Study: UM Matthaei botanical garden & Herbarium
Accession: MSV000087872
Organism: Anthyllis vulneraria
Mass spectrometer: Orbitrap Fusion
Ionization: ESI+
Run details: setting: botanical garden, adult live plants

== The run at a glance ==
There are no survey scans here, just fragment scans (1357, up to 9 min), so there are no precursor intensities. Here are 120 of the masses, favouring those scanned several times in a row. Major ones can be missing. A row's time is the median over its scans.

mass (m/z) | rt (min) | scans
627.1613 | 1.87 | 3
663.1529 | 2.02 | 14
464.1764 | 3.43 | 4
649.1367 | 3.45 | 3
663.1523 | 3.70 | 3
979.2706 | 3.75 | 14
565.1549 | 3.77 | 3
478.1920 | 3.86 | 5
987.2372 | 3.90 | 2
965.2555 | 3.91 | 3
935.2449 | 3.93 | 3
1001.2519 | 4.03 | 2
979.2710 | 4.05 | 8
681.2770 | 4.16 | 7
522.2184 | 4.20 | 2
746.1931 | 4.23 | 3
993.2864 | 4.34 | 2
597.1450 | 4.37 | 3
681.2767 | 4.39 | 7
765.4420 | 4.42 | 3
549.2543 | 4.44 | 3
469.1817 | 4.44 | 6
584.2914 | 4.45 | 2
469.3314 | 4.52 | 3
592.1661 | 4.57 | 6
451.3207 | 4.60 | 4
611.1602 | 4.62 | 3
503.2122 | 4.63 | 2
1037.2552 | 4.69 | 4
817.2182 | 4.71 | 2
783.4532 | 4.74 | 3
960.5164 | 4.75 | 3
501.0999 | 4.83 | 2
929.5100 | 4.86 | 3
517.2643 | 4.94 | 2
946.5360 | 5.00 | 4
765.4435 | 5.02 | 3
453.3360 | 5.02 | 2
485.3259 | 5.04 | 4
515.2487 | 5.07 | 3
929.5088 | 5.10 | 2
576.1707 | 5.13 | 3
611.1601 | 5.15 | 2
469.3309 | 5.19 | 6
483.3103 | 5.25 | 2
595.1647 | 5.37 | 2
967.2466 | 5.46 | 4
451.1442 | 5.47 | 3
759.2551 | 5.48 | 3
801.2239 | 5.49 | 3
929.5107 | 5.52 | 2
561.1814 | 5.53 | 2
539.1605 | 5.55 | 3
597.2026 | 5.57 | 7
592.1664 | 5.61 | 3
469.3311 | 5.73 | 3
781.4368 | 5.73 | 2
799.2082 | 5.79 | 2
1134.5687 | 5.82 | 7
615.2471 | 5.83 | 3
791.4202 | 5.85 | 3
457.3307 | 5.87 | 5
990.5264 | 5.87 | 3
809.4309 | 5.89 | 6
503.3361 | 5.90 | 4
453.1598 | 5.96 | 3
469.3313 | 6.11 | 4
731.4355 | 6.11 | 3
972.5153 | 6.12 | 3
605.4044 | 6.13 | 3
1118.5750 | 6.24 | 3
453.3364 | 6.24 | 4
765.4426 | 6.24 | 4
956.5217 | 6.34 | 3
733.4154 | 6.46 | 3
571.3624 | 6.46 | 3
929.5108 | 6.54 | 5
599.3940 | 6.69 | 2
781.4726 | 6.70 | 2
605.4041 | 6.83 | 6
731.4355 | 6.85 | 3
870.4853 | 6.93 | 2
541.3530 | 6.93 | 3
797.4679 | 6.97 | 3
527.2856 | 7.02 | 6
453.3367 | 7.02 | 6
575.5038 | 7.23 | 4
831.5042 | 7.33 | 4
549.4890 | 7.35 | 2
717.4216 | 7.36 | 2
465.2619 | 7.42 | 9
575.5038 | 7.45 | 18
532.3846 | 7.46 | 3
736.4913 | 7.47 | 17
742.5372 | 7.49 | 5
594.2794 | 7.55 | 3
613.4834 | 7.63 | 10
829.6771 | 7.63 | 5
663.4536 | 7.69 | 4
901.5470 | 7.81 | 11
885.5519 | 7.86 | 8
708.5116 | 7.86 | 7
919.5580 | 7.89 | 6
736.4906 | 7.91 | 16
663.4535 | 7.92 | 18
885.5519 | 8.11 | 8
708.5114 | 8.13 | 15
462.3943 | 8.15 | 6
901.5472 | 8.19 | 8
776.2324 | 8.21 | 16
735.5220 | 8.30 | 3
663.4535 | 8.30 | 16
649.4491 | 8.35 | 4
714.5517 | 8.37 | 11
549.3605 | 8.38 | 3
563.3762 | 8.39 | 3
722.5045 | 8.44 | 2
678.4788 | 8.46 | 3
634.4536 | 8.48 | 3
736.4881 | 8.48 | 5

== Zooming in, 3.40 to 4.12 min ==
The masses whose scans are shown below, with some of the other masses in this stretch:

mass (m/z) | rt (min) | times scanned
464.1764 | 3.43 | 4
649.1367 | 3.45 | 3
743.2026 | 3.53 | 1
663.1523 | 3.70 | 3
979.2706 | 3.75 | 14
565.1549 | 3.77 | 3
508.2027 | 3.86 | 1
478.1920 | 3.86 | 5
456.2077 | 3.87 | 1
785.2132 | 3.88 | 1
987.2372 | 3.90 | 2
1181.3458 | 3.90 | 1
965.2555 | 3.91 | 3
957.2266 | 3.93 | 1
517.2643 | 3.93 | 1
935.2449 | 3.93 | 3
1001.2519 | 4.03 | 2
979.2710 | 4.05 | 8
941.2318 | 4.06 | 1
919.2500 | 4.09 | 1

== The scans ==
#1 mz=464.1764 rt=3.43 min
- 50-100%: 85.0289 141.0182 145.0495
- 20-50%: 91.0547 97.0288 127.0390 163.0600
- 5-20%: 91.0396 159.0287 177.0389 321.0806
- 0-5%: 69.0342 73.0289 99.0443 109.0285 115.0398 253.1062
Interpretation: Likely formula C19H26O12 ([M+NH4]+, ion C19H30NO12+). Likely class: Organooxygen compounds.
Annotated peaks:
- 177.0389 C6H9O6+
- 163.0600 C6H11O5+
- 159.0287 C6H7O5+
- 141.0182 C6H5O4+
- 127.0390 C6H7O3+
- 97.0288 C5H5O2+
- 91.0547 C7H7+
- 91.0396 C3H7O3+
- 85.0289 C4H5O2+

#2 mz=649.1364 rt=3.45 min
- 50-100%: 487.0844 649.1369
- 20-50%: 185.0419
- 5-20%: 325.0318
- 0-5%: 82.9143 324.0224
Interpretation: Tentatively q-Gal-glu, O=c1c(OC2OC(CO)C(O)C(O)C2O)c(-c2ccc(O)c(O)c2)oc2cc(OC3OC(CO)C(O)C(O)C3O)cc(O)c12 or a related isomer (C27H30O17, [M+Na]+). Likely class: Flavonoids.
Annotated peaks:
- 649.1369 precursor
- 487.0844 C21H20NaO12+
- 325.0318 C15H10NaO7+
- 185.0419 C6H10NaO5+

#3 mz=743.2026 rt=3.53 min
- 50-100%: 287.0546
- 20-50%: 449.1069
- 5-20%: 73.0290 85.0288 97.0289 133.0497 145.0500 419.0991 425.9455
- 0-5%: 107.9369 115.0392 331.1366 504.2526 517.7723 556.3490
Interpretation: Ion formula C32H39O20+; adduct and structure open. Likely class: Flavonoids.
Annotated peaks:
- 449.1069 C21H21O11+
- 419.0991 C20H19O10+
- 287.0546 C15H11O6+
- 133.0497 C5H9O4+
- 115.0392 C5H7O3+
- 97.0289 C5H5O2+
- 85.0288 C4H5O2+
- 73.0290 C3H5O2+

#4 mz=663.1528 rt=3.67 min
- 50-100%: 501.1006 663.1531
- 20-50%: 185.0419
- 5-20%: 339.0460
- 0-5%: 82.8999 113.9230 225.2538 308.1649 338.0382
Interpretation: Likely formula C28H32O17 ([M+Na]+, ion C28H32NaO17+). Likely class: Flavonoids.
Annotated peaks:
- 663.1531 precursor
- 501.1006 C22H22NaO12+
- 185.0419 C6H10NaO5+
Ranked candidates for C28H32O17 [M+Na]+:
- 0.18 Isorhamnetin-3,7-di-O-glucoside, COc1cc(-c2oc3cc(OC4OC(CO)C(O)C(O)C4O)cc(O)c3c(=O)c2OC2OC(CO)C(O)C(O)C2O)ccc1O
- 0.10 COc1cc(-c2oc3cc(O)cc(O)c3c(=O)c2OC2OC(CO)C(O)C(O)C2O)ccc1OC1OC(CO)C(O)C(O)C1O
- 0.72 other

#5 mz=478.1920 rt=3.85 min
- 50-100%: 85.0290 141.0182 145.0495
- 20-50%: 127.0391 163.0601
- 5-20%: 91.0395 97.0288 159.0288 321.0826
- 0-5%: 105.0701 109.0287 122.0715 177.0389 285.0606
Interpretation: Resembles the [M+NH4]+ spectrum of Phenylethyl primeveroside (OC1COC(OCC2OC(OCCc3ccccc3)C(O)C(O)C2O)C(O)C1O, m/z 434.2021); the precursor differs by +CO2. So [M+NH4]+ of C20H28O12. The link is tentative.
Annotated peaks:
- 285.0606 C12H13O8+
- 177.0389 C6H9O6+
- 163.0601 C6H11O5+
- 159.0288 C6H7O5+
- 141.0182 C6H5O4+
- 127.0391 C6H7O3+
- 109.0287 C6H5O2+
- 105.0701 C8H9+
- 97.0288 C5H5O2+
- 85.0290 C4H5O2+

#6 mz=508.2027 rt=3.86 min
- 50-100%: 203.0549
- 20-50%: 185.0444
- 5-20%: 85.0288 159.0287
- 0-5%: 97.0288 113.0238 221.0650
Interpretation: Best ion formula, uncertain: C21H34NO13+.
Annotated peaks:
- 221.0650 C8H13O7+
- 203.0549 C8H11O6+
- 185.0444 C8H9O5+
- 159.0287 C6H7O5+
- 85.0288 C4H5O2+

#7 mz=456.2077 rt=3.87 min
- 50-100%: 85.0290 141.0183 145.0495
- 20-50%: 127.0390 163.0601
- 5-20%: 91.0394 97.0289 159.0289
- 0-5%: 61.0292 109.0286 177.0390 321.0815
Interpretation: Likely formula C18H30O12 ([M+NH4]+, ion C18H34NO12+). Likely class: Fatty Acyls.
Annotated peaks:
- 163.0601 C6H11O5+
- 159.0289 C6H7O5+
- 141.0183 C6H5O4+
- 127.0390 C6H7O3+
- 97.0289 C5H5O2+
- 91.0394 C3H7O3+
- 85.0290 C4H5O2+

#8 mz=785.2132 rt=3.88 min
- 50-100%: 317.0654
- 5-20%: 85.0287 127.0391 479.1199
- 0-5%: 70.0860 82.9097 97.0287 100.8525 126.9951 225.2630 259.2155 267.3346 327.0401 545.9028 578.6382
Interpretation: Likely formula C34H40O21 ([M+H]+, ion C34H41O21+).
Annotated peaks:
- 479.1199 C22H23O12+
- 317.0654 C16H13O7+
- 127.0391 C6H7O3+
- 85.0287 C4H5O2+

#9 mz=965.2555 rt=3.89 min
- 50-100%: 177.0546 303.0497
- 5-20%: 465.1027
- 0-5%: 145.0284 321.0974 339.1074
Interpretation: Ion formula C43H49O25+; adduct and structure open. Likely class: Flavonoids.
Annotated peaks:
- 465.1027 C21H21O12+
- 303.0497 C15H11O7+
- 177.0546 C10H9O3+

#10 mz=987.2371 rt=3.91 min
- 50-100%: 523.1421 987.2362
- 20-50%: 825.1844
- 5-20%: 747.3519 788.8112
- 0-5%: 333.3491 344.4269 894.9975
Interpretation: Best ion formula, uncertain: C43H48NaO25+. Some main peaks are unassigned, so the spectrum may be mixed.

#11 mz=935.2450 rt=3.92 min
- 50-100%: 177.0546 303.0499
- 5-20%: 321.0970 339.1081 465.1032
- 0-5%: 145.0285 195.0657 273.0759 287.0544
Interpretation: Tentatively COc1cc(C=CC(=O)OCC2OC(OC3C(Oc4c(-c5ccc(O)c(O)c5)oc5cc(OC6OC(CO)C(O)C(O)C6O)cc(O)c5c4=O)OCC(O)C3O)C(O)C(O)C2O)ccc1O or a related isomer (C42H46O24, [M+H]+).
Annotated peaks:
- 465.1032 C21H21O12+
- 339.1081 C16H19O8+
- 321.0970 C16H17O7+
- 303.0499 C15H11O7+
- 177.0546 C10H9O3+
- 145.0285 C9H5O2+
Ranked candidates for C42H46O24 [M+H]+:
- 0.10 COc1cc(C=CC(=O)OCC2OC(OC3C(Oc4c(-c5ccc(O)c(O)c5)oc5cc(OC6OC(CO)C(O)C(O)C6O)cc(O)c5c4=O)OCC(O)C3O)C(O)C(O)C2O)ccc1O
- 0.03 COc1cc(C=CC(=O)OCC2OC(Oc3c(-c4ccc(O)c(O)c4)oc4cc(OC5OC(CO)C(O)C(O)C5O)cc(O)c4c3=O)C(OC3OCC(O)C(O)C3O)C(O)C2O)ccc1O (in silico)
- 0.87 other

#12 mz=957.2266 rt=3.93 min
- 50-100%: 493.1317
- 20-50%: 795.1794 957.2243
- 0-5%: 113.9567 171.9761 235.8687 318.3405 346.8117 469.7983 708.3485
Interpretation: Elutes with scan 11, and together they fit one molecule, C42H46O24, as [M+H]+ there and [M+Na]+ here. The ion is then C42H46NaO24+.
Ranked candidates for C42H46O24 [M+Na]+:
- 0.09 COc1cc(C=CC(=O)OC2C(OC3C(Oc4c(-c5ccc(O)c(O)c5)oc5cc(OC6OC(CO)C(O)C(O)C6O)cc(O)c5c4=O)OC(CO)C(O)C3O)OCC(O)C2O)ccc1O
- 0.05 O=C(C=Cc1ccc(O)cc1)OC1C(CO)OC(OCC2OC(Oc3c(-c4ccc(O)c(O)c4)oc4cc(OC5OC(CO)C(O)C(O)C5O)cc(O)c4c3=O)C(O)C(O)C2O)C(O)C1O (in silico)
- 0.86 other

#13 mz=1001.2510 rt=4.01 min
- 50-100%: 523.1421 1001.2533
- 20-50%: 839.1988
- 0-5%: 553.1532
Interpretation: Best ion formula, uncertain: C44H50NaO25+. Some main peaks are unassigned, so the spectrum may be mixed.

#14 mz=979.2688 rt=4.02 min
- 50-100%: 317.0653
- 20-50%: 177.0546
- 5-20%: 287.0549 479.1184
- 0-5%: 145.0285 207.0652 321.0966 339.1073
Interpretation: Tentatively COc1cc(C=CC(=O)OCC2OC(OC3C(Oc4c(-c5ccc(O)c(OC)c5)oc5cc(OC6OC(CO)C(O)C(O)C6O)cc(O)c5c4=O)OC(CO)C(O)C3O)C(O)C(O)C2O)ccc1O or a related isomer (C44H50O25, [M+H]+). Likely class: Flavonoids.
Annotated peaks:
- 479.1184 C22H23O12+
- 317.0653 C16H13O7+
- 287.0549 C15H11O6+
- 177.0546 C10H9O3+
Ranked candidates:
- 0.23 COc1cc(C=CC(=O)OCC2OC(OC3C(Oc4c(-c5ccc(O)c(OC)c5)oc5cc(OC6OC(CO)C(O)C(O)C6O)cc(O)c5c4=O)OC(CO)C(O)C3O)C(O)C(O)C2O)ccc1O as [M+H]+
- 0.04 COc1cc(C=CC(=O)OCC2OC(Oc3cc4c(OC5OC(CO)C(O)C(O)C5O)cc(O)cc4[o+]c3-c3cc(O)c(O)c(OC)c3)C(OC3OC(CO)C(O)C(O)C3O)C(O)C2O)ccc1O as [M]+ (in silico)
- 0.73 other

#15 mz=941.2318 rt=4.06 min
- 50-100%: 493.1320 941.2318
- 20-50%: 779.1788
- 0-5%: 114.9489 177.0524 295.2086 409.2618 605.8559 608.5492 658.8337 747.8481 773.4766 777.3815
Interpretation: Likely formula C42H46O23 ([M+Na]+, ion C42H46NaO23+). Likely class: Flavonoids.
Annotated peaks:
- 941.2318 precursor
- 779.1788 C36H36NaO18+
- 493.1320 C21H26NaO12+

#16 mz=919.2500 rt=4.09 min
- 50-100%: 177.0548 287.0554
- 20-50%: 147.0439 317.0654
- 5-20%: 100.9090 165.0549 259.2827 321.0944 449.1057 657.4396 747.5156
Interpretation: Comes out with scan 15, and the two masses fit one molecule, C42H46O23, as [M+Na]+ there and [M+H]+ here. The ion is then C42H47O23+.
Annotated peaks:
- 317.0654 C16H13O7+
- 287.0554 C15H11O6+
- 177.0548 C10H9O3+
- 165.0549 C9H9O3+
- 147.0439 C9H7O2+

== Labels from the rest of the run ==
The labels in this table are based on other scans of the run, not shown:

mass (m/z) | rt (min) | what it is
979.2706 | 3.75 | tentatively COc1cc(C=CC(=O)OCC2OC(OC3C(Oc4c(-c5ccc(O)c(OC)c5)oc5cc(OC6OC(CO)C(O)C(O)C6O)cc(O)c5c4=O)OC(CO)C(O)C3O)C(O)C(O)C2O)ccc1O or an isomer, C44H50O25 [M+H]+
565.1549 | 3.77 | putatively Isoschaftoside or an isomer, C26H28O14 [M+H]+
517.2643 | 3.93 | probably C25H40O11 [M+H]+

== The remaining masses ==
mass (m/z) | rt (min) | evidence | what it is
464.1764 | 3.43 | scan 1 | probably C19H26O12 [M+NH4]+
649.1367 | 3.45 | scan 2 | tentatively q-Gal-glu or an isomer, C27H30O17 [M+Na]+
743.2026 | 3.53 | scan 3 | C32H39O20+
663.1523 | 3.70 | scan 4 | probably C28H32O17 [M+Na]+
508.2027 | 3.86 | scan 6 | tentatively C21H34NO13+
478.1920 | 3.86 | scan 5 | probably C20H28O12 [M+NH4]+
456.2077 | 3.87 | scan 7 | probably C18H30O12 [M+NH4]+
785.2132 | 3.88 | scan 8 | probably C34H40O21 [M+H]+
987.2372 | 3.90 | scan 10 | tentatively C43H48NaO25+ (the spectrum may be mixed)
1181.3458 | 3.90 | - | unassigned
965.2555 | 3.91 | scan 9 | C43H49O25+
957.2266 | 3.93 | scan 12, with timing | probably [M+Na]+ of the molecule that gives 935.2449 (C42H46O24)
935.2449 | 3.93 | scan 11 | tentatively COc1cc(C=CC(=O)OCC2OC(OC3C(Oc4c(-c5ccc(O)c(O)c5)oc5cc(OC6OC(CO)C(O)C(O)C6O)cc(O)c5c4=O)OCC(O)C3O)C(O)C(O)C2O)ccc1O or an isomer, C42H46O24 [M+H]+
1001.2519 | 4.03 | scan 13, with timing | probably [M+Na]+ of the molecule that gives 979.2710 (C44H50O25)
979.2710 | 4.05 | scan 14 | tentatively COc1cc(C=CC(=O)OCC2OC(OC3C(Oc4c(-c5ccc(O)c(OC)c5)oc5cc(OC6OC(CO)C(O)C(O)C6O)cc(O)c5c4=O)OC(CO)C(O)C3O)C(O)C(O)C2O)ccc1O or an isomer, C44H50O25 [M+H]+
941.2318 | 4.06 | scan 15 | probably C42H46O23 [M+Na]+
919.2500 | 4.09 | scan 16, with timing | probably [M+H]+ of the molecule that gives 941.2318 (C42H46O23)

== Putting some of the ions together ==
- At 3.93 min, 2 masses probably come from one molecule, tentatively COc1cc(C=CC(=O)OCC2OC(OC3C(Oc4c(-c5ccc(O)c(O)c5)oc5cc(OC6OC(CO)C(O)C(O)C6O)cc(O)c5c4=O)OCC(O)C3O)C(O)C(O)C2O)ccc1O or an isomer (C42H46O24): 935.2449 [M+H]+ and 957.2266 [M+Na]+.
- At 4.05 min, 2 masses probably come from one molecule, tentatively COc1cc(C=CC(=O)OCC2OC(OC3C(Oc4c(-c5ccc(O)c(OC)c5)oc5cc(OC6OC(CO)C(O)C(O)C6O)cc(O)c5c4=O)OC(CO)C(O)C3O)C(O)C(O)C2O)ccc1O or an isomer (C44H50O25): 979.2710 [M+H]+ and 1001.2519 [M+Na]+.
- At 4.06 min, 2 masses probably come from one molecule, C42H46O23: 941.2318 [M+Na]+ and 919.2500 [M+H]+.